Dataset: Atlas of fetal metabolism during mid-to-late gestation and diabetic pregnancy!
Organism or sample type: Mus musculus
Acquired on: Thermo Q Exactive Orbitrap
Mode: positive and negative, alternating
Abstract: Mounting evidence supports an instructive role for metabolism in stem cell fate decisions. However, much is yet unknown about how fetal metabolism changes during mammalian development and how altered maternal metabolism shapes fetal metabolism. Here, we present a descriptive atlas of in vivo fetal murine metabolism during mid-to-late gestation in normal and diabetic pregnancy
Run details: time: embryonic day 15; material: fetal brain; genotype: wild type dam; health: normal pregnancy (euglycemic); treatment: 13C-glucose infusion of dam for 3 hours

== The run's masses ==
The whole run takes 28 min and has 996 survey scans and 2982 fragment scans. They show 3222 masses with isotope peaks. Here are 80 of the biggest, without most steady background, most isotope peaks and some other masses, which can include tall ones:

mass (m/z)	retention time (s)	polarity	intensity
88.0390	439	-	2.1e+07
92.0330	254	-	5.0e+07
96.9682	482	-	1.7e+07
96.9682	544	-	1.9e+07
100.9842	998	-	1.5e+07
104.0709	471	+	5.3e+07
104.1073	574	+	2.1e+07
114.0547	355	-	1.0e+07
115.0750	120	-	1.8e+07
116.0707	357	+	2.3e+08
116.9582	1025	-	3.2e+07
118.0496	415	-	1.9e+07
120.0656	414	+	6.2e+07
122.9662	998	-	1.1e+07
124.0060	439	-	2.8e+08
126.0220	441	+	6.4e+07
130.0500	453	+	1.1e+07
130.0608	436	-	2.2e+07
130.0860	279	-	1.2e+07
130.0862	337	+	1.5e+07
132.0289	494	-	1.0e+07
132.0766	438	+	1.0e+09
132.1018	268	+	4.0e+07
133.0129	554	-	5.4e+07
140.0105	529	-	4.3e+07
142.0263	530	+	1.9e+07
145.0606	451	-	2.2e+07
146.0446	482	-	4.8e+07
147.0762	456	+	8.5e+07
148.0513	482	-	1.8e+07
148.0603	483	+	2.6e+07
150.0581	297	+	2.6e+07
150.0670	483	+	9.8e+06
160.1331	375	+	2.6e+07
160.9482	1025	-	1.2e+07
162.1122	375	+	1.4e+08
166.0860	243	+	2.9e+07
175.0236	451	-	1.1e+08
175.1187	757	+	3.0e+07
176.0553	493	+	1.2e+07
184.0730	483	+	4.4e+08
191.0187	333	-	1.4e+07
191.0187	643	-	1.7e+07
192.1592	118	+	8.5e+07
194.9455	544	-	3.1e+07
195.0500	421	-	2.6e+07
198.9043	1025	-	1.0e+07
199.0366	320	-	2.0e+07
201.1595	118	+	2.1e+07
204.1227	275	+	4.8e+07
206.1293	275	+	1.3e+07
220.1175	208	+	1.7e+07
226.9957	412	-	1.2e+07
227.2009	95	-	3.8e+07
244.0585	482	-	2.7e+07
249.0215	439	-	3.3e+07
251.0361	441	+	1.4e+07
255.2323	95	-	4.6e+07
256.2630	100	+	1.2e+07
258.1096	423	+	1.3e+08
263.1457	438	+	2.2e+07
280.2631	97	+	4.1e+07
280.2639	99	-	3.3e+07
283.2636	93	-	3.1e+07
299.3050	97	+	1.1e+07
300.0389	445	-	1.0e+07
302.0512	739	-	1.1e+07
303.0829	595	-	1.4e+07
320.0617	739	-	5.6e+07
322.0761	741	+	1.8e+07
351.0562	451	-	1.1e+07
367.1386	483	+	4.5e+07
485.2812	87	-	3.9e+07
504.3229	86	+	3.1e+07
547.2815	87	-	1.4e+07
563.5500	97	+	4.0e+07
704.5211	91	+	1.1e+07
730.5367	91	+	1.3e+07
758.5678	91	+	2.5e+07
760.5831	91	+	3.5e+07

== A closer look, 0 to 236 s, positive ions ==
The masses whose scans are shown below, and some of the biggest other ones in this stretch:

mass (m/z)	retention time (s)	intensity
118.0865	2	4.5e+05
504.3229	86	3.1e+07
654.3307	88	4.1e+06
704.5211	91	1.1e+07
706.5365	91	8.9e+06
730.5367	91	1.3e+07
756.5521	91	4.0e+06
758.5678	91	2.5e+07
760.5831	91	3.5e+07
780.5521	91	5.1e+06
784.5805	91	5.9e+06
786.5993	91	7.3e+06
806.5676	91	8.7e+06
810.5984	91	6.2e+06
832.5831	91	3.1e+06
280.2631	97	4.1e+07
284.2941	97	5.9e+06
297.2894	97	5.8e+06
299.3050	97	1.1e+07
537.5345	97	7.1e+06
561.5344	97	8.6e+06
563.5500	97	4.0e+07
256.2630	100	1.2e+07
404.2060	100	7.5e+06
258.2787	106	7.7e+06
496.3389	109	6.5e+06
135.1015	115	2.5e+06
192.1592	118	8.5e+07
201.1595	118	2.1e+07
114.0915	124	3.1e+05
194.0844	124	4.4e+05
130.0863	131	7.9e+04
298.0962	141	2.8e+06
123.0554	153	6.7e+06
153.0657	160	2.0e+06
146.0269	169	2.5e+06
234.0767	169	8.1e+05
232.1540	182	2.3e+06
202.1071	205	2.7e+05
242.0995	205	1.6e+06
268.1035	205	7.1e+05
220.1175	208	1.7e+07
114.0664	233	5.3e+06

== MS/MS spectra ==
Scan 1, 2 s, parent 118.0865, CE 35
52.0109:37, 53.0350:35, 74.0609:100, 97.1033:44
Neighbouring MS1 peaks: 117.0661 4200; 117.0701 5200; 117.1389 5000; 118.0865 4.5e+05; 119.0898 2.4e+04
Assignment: Ion formula probably C5H12NO2+. Some main peaks are unassigned, so the spectrum may be mixed.

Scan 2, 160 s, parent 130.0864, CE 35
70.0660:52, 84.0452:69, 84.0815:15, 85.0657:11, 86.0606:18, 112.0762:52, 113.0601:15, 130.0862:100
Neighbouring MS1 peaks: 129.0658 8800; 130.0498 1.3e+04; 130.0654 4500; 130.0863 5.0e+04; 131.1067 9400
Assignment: Ion formula C6H12NO2+; adduct and structure open. Estimated probability 1.00.
Fragment ions:
130.0862 C6H12NO2+ precursor
113.0601 C6H9O2+ (loss of NH3)
112.0762 C6H10NO+ (loss of H2O)
86.0606 C4H8NO+ (loss of C2H4O)
85.0657 C5H9O+ (loss of CH3NO)
84.0815 C5H10N+ (loss of CH2O2)
84.0452 C4H6NO+ (loss of C2H6O)
70.0660 C4H8N+ (loss of C2H4O2)

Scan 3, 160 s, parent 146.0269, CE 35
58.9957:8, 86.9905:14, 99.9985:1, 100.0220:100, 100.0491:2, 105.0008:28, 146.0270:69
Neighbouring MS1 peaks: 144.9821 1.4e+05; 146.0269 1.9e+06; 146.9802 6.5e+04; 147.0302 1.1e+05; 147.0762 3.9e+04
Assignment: Ion formula C5H8NO2S+; adduct and structure open. Estimated probability 1.00.
Fragment ions:
146.0270 C5H8NO2S+ precursor
105.0008 C3H5O2S+ (loss of C2H3N)
100.0220 C4H6NS+ (loss of CH2O2)
86.9905 C3H3OS+ (loss of C2H5NO)
58.9957 C2H3S+ (loss of C3H5NO2)

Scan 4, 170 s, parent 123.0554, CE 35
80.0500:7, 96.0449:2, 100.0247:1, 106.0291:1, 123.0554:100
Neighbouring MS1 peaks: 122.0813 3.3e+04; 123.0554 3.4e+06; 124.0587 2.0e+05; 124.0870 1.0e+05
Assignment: Nicotinamide, NC(=O)c1cccnc1; C6H6N2O, [M+H]+. No standard was run. Estimated probability 0.91. Likely class: Pyridines and derivatives.
Fragment ions:
123.0554 C6H7N2O+ precursor
106.0291 C6H4NO+ (loss of NH3)
96.0449 C5H6NO+ (loss of HCN)
80.0500 C5H6N+ (loss of HNCO)
Possible structures for C6H6N2O [M+H]+ (probability):
91% Nicotinamide, NC(=O)c1cccnc1
9% none of these

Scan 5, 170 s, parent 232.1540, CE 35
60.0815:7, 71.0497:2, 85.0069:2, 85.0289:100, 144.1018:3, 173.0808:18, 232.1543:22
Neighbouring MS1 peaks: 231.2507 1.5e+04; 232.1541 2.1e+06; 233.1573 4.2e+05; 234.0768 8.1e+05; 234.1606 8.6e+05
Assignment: [M]+ of CAR 4:0, C11H22NO4; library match, given at the level the spectrum supports.
Fragment ions:
232.1543 C11H22NO4+ precursor
173.0808 C8H13O4+ (loss of C3H9N)
144.1018 C7H14NO2+ (loss of C4H8O2)
85.0289 C4H5O2+ (loss of C7H17NO2)
71.0497 C4H7O+ (loss of C7H15NO3)
60.0815 C3H10N+ (loss of C8H12O4)

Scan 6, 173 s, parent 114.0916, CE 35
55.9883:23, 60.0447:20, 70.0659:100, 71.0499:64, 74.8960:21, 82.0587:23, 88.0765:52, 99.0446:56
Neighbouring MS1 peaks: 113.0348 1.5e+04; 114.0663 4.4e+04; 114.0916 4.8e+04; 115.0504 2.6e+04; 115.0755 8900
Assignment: Ion formula C6H12NO+; adduct and structure open. Estimated probability 0.96.
Fragment ions:
88.0765 C4H10NO+ (loss of C2H2)
71.0499 C4H7O+ (loss of C2H5N)
70.0659 C4H8N+ (loss of C2H4O)
60.0447 C2H6NO+ (loss of C4H6)

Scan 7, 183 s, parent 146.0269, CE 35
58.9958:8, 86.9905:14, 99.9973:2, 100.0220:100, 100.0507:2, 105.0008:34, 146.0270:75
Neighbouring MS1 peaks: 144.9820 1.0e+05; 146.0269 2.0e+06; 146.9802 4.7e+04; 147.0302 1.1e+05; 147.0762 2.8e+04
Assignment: Ion formula C5H8NO2S+; adduct and structure open. Estimated probability 1.00.
Fragment ions:
146.0270 C5H8NO2S+ precursor
105.0008 C3H5O2S+ (loss of C2H3N)
100.0220 C4H6NS+ (loss of CH2O2)
86.9905 C3H3OS+ (loss of C2H5NO)
58.9958 C2H3S+ (loss of C3H5NO2)

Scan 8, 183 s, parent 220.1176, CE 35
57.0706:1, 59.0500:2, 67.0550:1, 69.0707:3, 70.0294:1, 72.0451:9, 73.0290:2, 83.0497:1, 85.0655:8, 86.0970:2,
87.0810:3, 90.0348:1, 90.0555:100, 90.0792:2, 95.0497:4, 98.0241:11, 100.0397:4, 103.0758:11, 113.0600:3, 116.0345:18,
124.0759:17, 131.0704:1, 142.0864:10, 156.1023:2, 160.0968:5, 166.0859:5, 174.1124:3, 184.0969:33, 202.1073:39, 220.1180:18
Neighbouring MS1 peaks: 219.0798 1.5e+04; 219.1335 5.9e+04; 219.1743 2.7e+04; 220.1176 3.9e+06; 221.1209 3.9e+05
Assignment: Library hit: pantothenic acid; C9H17NO5; [M+H]+; C(CNC(=O)C(O)C(C)(C)CO)C(=O)O.
Fragment ions:
220.1180 C9H18NO5+ precursor
202.1073 C9H16NO4+ (loss of H2O)
184.0969 C9H14NO3+ (loss of 2 H2O)
174.1124 C8H16NO3+ (loss of CH2O2)
166.0859 C9H12NO2+ (loss of 3 H2O)
160.0968 C7H14NO3+ (*CNC(=O)C(O)C(C)(C)CO)
156.1023 C8H14NO2+ (loss of CH2O2 + H2O)
142.0864 C7H12NO2+ (loss of C2H6O3)
131.0704 C6H11O3+ (*C(=O)C(O)C(C)(C)CO)
124.0759 C7H10NO+
116.0345 C4H6NO3+ (*C(=O)NCCC(=O)O)
113.0600 C6H9O2+ (loss of C3H9NO3)
103.0758 C5H11O2+ (*C(O)C(C)(C)CO)
100.0397 C4H6NO2+ (loss of C5H12O3)
98.0241 C4H4NO2+
95.0497 C6H7O+
90.0555 C3H8NO2+ (loss of C6H10O3)
87.0810 C5H11O+ (loss of C4H7NO4)
86.0970 C5H12N+ (loss of C4H6O5)
85.0655 C5H9O+ (loss of C4H9NO4)
83.0497 C5H7O+ (loss of C4H11NO4)
73.0290 C3H5O2+ (loss of C6H13NO3)
72.0451 C3H6NO+ (loss of C6H12O4)
70.0294 C3H4NO+ (loss of C6H14O4)
69.0707 C5H9+ (loss of C4H9NO5)
67.0550 C5H7+ (loss of C4H11NO5)
59.0500 C3H7O+ (loss of C6H11NO4)
57.0706 C4H9+ (loss of C5H9NO5)

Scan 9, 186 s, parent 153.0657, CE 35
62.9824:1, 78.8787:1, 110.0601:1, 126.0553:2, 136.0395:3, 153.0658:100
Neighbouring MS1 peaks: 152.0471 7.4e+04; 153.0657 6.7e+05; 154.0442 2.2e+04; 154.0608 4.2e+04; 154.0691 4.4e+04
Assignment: Ion C7H9N2O2+, likely [M+H]+ of C7H8N2O2; structure open. Estimated probability 0.91.
Fragment ions:
153.0658 C7H9N2O2+ precursor
136.0395 C7H6NO2+ (loss of NH3)
126.0553 C6H8NO2+ (loss of HCN)
110.0601 C6H8NO+ (loss of HNCO)
Possible structures for C7H8N2O2 [M+H]+ (probability):
12% 3,4,4a,6-tetrahydro-1H-cyclopenta[d]pyrimidine-2,5-dione, O=C1NCC2C(=O)CC=C2N1
7% 4-(hydroxyamino)benzamide, NC(=O)c1ccc(NO)cc1
7% N1-Methyl-2-pyridone-5-carboxamide, Cn1cc(C(N)=O)ccc1=O
74% none of these

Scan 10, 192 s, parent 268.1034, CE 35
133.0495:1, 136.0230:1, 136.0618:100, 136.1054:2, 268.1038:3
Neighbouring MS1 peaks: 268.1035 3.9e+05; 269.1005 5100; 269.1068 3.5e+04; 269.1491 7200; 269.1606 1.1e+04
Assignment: Ion formula C10H14N5O4+; adduct and structure open. Estimated probability 0.98.
Fragment ions:
268.1038 C10H14N5O4+ precursor
136.0618 C5H6N5+ (loss of C5H8O4)
Possible structures for C10H13N5O4 [M+H]+ (probability):
27% Adenosine, Nc1ncnc2c1ncn2C1OC(CO)C(O)C1O
6% 2-(hydroxymethyl)-5-(2-imino-1H-purin-9-yl)oxolane-3,4-diol, N=c1nc2c(c[nH]1)ncn2C1OC(CO)C(O)C1O
3% 2-(6-aminopurin-9-yl)-5-methoxyoxolane-3,4-diol, COC1OC(n2cnc3c(N)ncnc32)C(O)C1O
64% none of these

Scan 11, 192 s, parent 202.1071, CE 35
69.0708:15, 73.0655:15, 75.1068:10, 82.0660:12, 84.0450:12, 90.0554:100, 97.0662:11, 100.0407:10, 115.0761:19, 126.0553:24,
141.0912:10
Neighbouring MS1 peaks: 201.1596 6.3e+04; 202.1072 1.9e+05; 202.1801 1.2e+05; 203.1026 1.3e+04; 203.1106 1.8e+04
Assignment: Appears at about the same time as scan 8, whose fragments include this mass, so it may be a piece formed before the scan. Without that clue: Ion formula C9H16NO4+; adduct and structure open. Estimated probability 0.99.
Fragment ions:
141.0912 C8H13O2+ (loss of CH3NO2)
126.0553 C6H8NO2+ (loss of C3H8O2)
115.0761 C6H11O2+ (loss of C3H5NO2)
90.0554 C3H8NO2+ (loss of C6H8O2)
84.0450 C4H6NO+ (loss of C5H10O3)
82.0660 C5H8N+ (loss of C4H8O4)
73.0655 C4H9O+ (loss of C5H7NO3)
69.0708 C5H9+ (loss of C4H7NO4)

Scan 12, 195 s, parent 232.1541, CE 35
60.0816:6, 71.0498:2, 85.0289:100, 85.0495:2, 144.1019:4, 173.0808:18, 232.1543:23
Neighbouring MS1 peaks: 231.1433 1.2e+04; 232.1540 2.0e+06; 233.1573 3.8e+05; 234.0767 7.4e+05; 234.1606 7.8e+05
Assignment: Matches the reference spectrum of CAR 4:0: C11H22NO4, ion [M]+.
Fragment ions:
232.1543 C11H22NO4+ precursor
173.0808 C8H13O4+ (loss of C3H9N)
144.1019 C7H14NO2+ (loss of C4H8O2)
85.0289 C4H5O2+ (loss of C7H17NO2)
71.0498 C4H7O+ (loss of C7H15NO3)
60.0816 C3H10N+ (loss of C8H12O4)

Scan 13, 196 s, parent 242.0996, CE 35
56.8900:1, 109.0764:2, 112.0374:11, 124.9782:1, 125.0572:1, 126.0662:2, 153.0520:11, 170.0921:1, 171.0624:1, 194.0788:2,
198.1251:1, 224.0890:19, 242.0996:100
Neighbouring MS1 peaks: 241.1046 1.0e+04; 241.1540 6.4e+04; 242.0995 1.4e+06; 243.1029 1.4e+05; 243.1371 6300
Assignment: This mass peaks at the same time as that of scan 8, and together they fit one molecule, C9H17NO5, as [M+H]+ there and [M+Na]+ here. [M+Na]+ of pantothenic acid (C9H17NO5); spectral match. C(O)(C(=O)NCCC(=O)O)C(C)(C)CO.
Fragment ions:
242.0996 C9H17NNaO5+ precursor
224.0890 C9H15NNaO4+ (loss of H2O)
194.0788 C8H13NNaO3+ (loss of CH4O2)
171.0624 C6H12NaO4+ (loss of C3H5NO)
153.0520 C6H10NaO3+ (loss of C3H7NO2)
125.0572 C5H10NaO2+ (loss of C4H7NO3)
112.0374 C3H7NNaO2+ (loss of C6H10O3)

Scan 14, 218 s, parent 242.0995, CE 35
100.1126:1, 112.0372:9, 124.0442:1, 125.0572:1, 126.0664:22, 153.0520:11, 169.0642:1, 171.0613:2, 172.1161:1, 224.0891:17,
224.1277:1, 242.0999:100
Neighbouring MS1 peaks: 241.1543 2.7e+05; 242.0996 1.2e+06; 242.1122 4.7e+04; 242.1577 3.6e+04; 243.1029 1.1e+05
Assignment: This mass peaks at the same time as that of scan 8, and together they fit one molecule, C9H17NO5, as [M+H]+ there and [M+Na]+ here. [M+Na]+ of C9H17NO5; best candidate, uncertain: pantothenic acid, CC(C)(CO)C(O)C(=O)NCCC(=O)O. Estimated probability 0.68.
Fragment ions:
242.0999 C9H17NNaO5+ precursor
224.0891 C9H15NNaO4+ (loss of H2O)
153.0520 C6H10NaO3+ (loss of C3H7NO2)
125.0572 C5H10NaO2+ (loss of C4H7NO3)
112.0372 C3H7NNaO2+ (loss of C6H10O3)
100.1126 C6H14N+ (loss of C3H3NaO5)
Possible structures for C9H17NO5 [M+Na]+ (probability):
68% pantothenic acid, CC(C)(CO)C(O)C(=O)NCCC(=O)O
5% CC(C)(CO)C(O)C(=O)OCCC(N)=O
4% 3-[(2,4-dihydroxy-4-methylpentanoyl)amino]propanoic acid, CC(C)(O)CC(O)C(=O)NCCC(=O)O
23% none of these

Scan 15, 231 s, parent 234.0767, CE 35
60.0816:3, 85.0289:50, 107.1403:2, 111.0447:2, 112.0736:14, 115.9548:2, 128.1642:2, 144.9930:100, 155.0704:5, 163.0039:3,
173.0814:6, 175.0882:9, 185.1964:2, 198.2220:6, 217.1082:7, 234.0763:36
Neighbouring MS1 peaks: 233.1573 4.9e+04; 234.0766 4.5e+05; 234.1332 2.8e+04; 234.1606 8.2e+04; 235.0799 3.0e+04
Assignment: [M+Na]+ of C7H17NO4S; best candidate, uncertain: C[N+](C)(CCO)CCCS(=O)(=O)[O-]. Estimated probability 0.57.
Fragment ions:
234.0763 C7H17NNaO4S+ precursor
144.9930 C3H6NaO3S+ (loss of C4H11NO)
112.0736 C4H11NNaO+ (loss of C3H6O3S)
85.0289 C4H5O2+
Possible structures for C7H17NO4S [M+Na]+ (probability):
57% C[N+](C)(CCO)CCCS(=O)(=O)[O-]
43% none of these

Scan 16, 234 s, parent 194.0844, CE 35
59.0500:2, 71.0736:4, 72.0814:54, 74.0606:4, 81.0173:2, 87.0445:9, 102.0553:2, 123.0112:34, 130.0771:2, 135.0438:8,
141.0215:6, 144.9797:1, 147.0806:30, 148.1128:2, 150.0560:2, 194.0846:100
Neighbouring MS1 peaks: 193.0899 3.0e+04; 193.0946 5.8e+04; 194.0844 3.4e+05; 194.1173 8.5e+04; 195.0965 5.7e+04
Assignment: Ion C7H16NO3S+, likely [M+H-H2O]+ of C7H17NO4S; structure open. A better scan would help confirm this. Estimated probability 0.71.
Fragment ions:
194.0846 C7H16NO3S+ precursor
123.0112 C3H7O3S+ (loss of C4H9N)
87.0445 C4H7O2+ (loss of C3H9NOS)
74.0606 C3H8NO+ (loss of C4H8O2S)
72.0814 C4H10N+ (loss of C3H6O3S)
Possible structures for C7H17NO4S [M+H-H2O]+ (probability):
32% 3-[2-hydroxypropyl(methyl)amino]propane-1-sulfonic acid, CC(O)CN(C)CCCS(=O)(=O)O
68% none of these

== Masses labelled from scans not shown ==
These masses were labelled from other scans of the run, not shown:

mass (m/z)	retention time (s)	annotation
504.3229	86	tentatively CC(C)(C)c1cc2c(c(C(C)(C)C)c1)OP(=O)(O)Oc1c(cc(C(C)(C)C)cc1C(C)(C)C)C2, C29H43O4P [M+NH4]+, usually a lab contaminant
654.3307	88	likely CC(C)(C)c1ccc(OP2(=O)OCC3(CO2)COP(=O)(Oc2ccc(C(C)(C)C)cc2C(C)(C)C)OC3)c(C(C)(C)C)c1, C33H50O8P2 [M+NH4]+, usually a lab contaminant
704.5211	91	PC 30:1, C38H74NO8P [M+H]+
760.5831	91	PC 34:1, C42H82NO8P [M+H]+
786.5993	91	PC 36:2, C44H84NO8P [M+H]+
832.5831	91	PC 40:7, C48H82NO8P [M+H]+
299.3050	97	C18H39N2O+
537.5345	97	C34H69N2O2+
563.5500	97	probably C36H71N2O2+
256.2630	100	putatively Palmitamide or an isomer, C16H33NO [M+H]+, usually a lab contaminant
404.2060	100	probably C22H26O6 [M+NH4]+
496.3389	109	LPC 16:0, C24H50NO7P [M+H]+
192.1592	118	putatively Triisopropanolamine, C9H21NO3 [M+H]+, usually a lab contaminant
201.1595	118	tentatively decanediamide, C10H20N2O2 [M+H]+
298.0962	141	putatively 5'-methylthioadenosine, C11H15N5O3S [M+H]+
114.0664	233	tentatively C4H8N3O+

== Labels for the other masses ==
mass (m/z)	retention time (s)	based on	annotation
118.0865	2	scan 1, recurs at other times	tentatively C5H12NO2+ (the spectrum may be mixed) (perhaps background, or a peak's tail)
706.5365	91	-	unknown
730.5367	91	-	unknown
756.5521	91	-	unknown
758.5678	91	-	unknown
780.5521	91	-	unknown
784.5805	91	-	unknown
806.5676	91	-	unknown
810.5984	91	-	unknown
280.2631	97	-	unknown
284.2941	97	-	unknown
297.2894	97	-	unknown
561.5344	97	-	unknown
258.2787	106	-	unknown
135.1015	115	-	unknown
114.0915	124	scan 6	C6H12NO+
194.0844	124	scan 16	probably C7H17NO4S [M+H-H2O]+
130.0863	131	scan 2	C6H12NO2+
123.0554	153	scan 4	Nicotinamide, C6H6N2O [M+H]+
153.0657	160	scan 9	probably C7H8N2O2 [M+H]+
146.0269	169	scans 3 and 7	C5H8NO2S+
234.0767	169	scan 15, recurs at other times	tentatively C[N+](C)(CCO)CCCS(=O)(=O)[O-], C7H17NO4S [M+Na]+, usually a lab contaminant (perhaps background, or a peak's tail)
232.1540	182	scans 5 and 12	putatively CAR 4:0, C11H22NO4 [M]+
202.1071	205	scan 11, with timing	C9H16NO4+, probably an in-source fragment of the molecule that gives 220.1175 (putatively pantothenic acid)
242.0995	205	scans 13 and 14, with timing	probably [M+Na]+ of the molecule that gives 220.1175 (putatively pantothenic acid)
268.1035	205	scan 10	C10H14N5O4+
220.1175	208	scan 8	putatively pantothenic acid, C9H17NO5 [M+H]+

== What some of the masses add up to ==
- At 208 s, 3 masses probably come from one molecule, putatively pantothenic acid (C9H17NO5): 220.1175 [M+H]+, 242.0995 [M+Na]+ and 202.1071 fragment.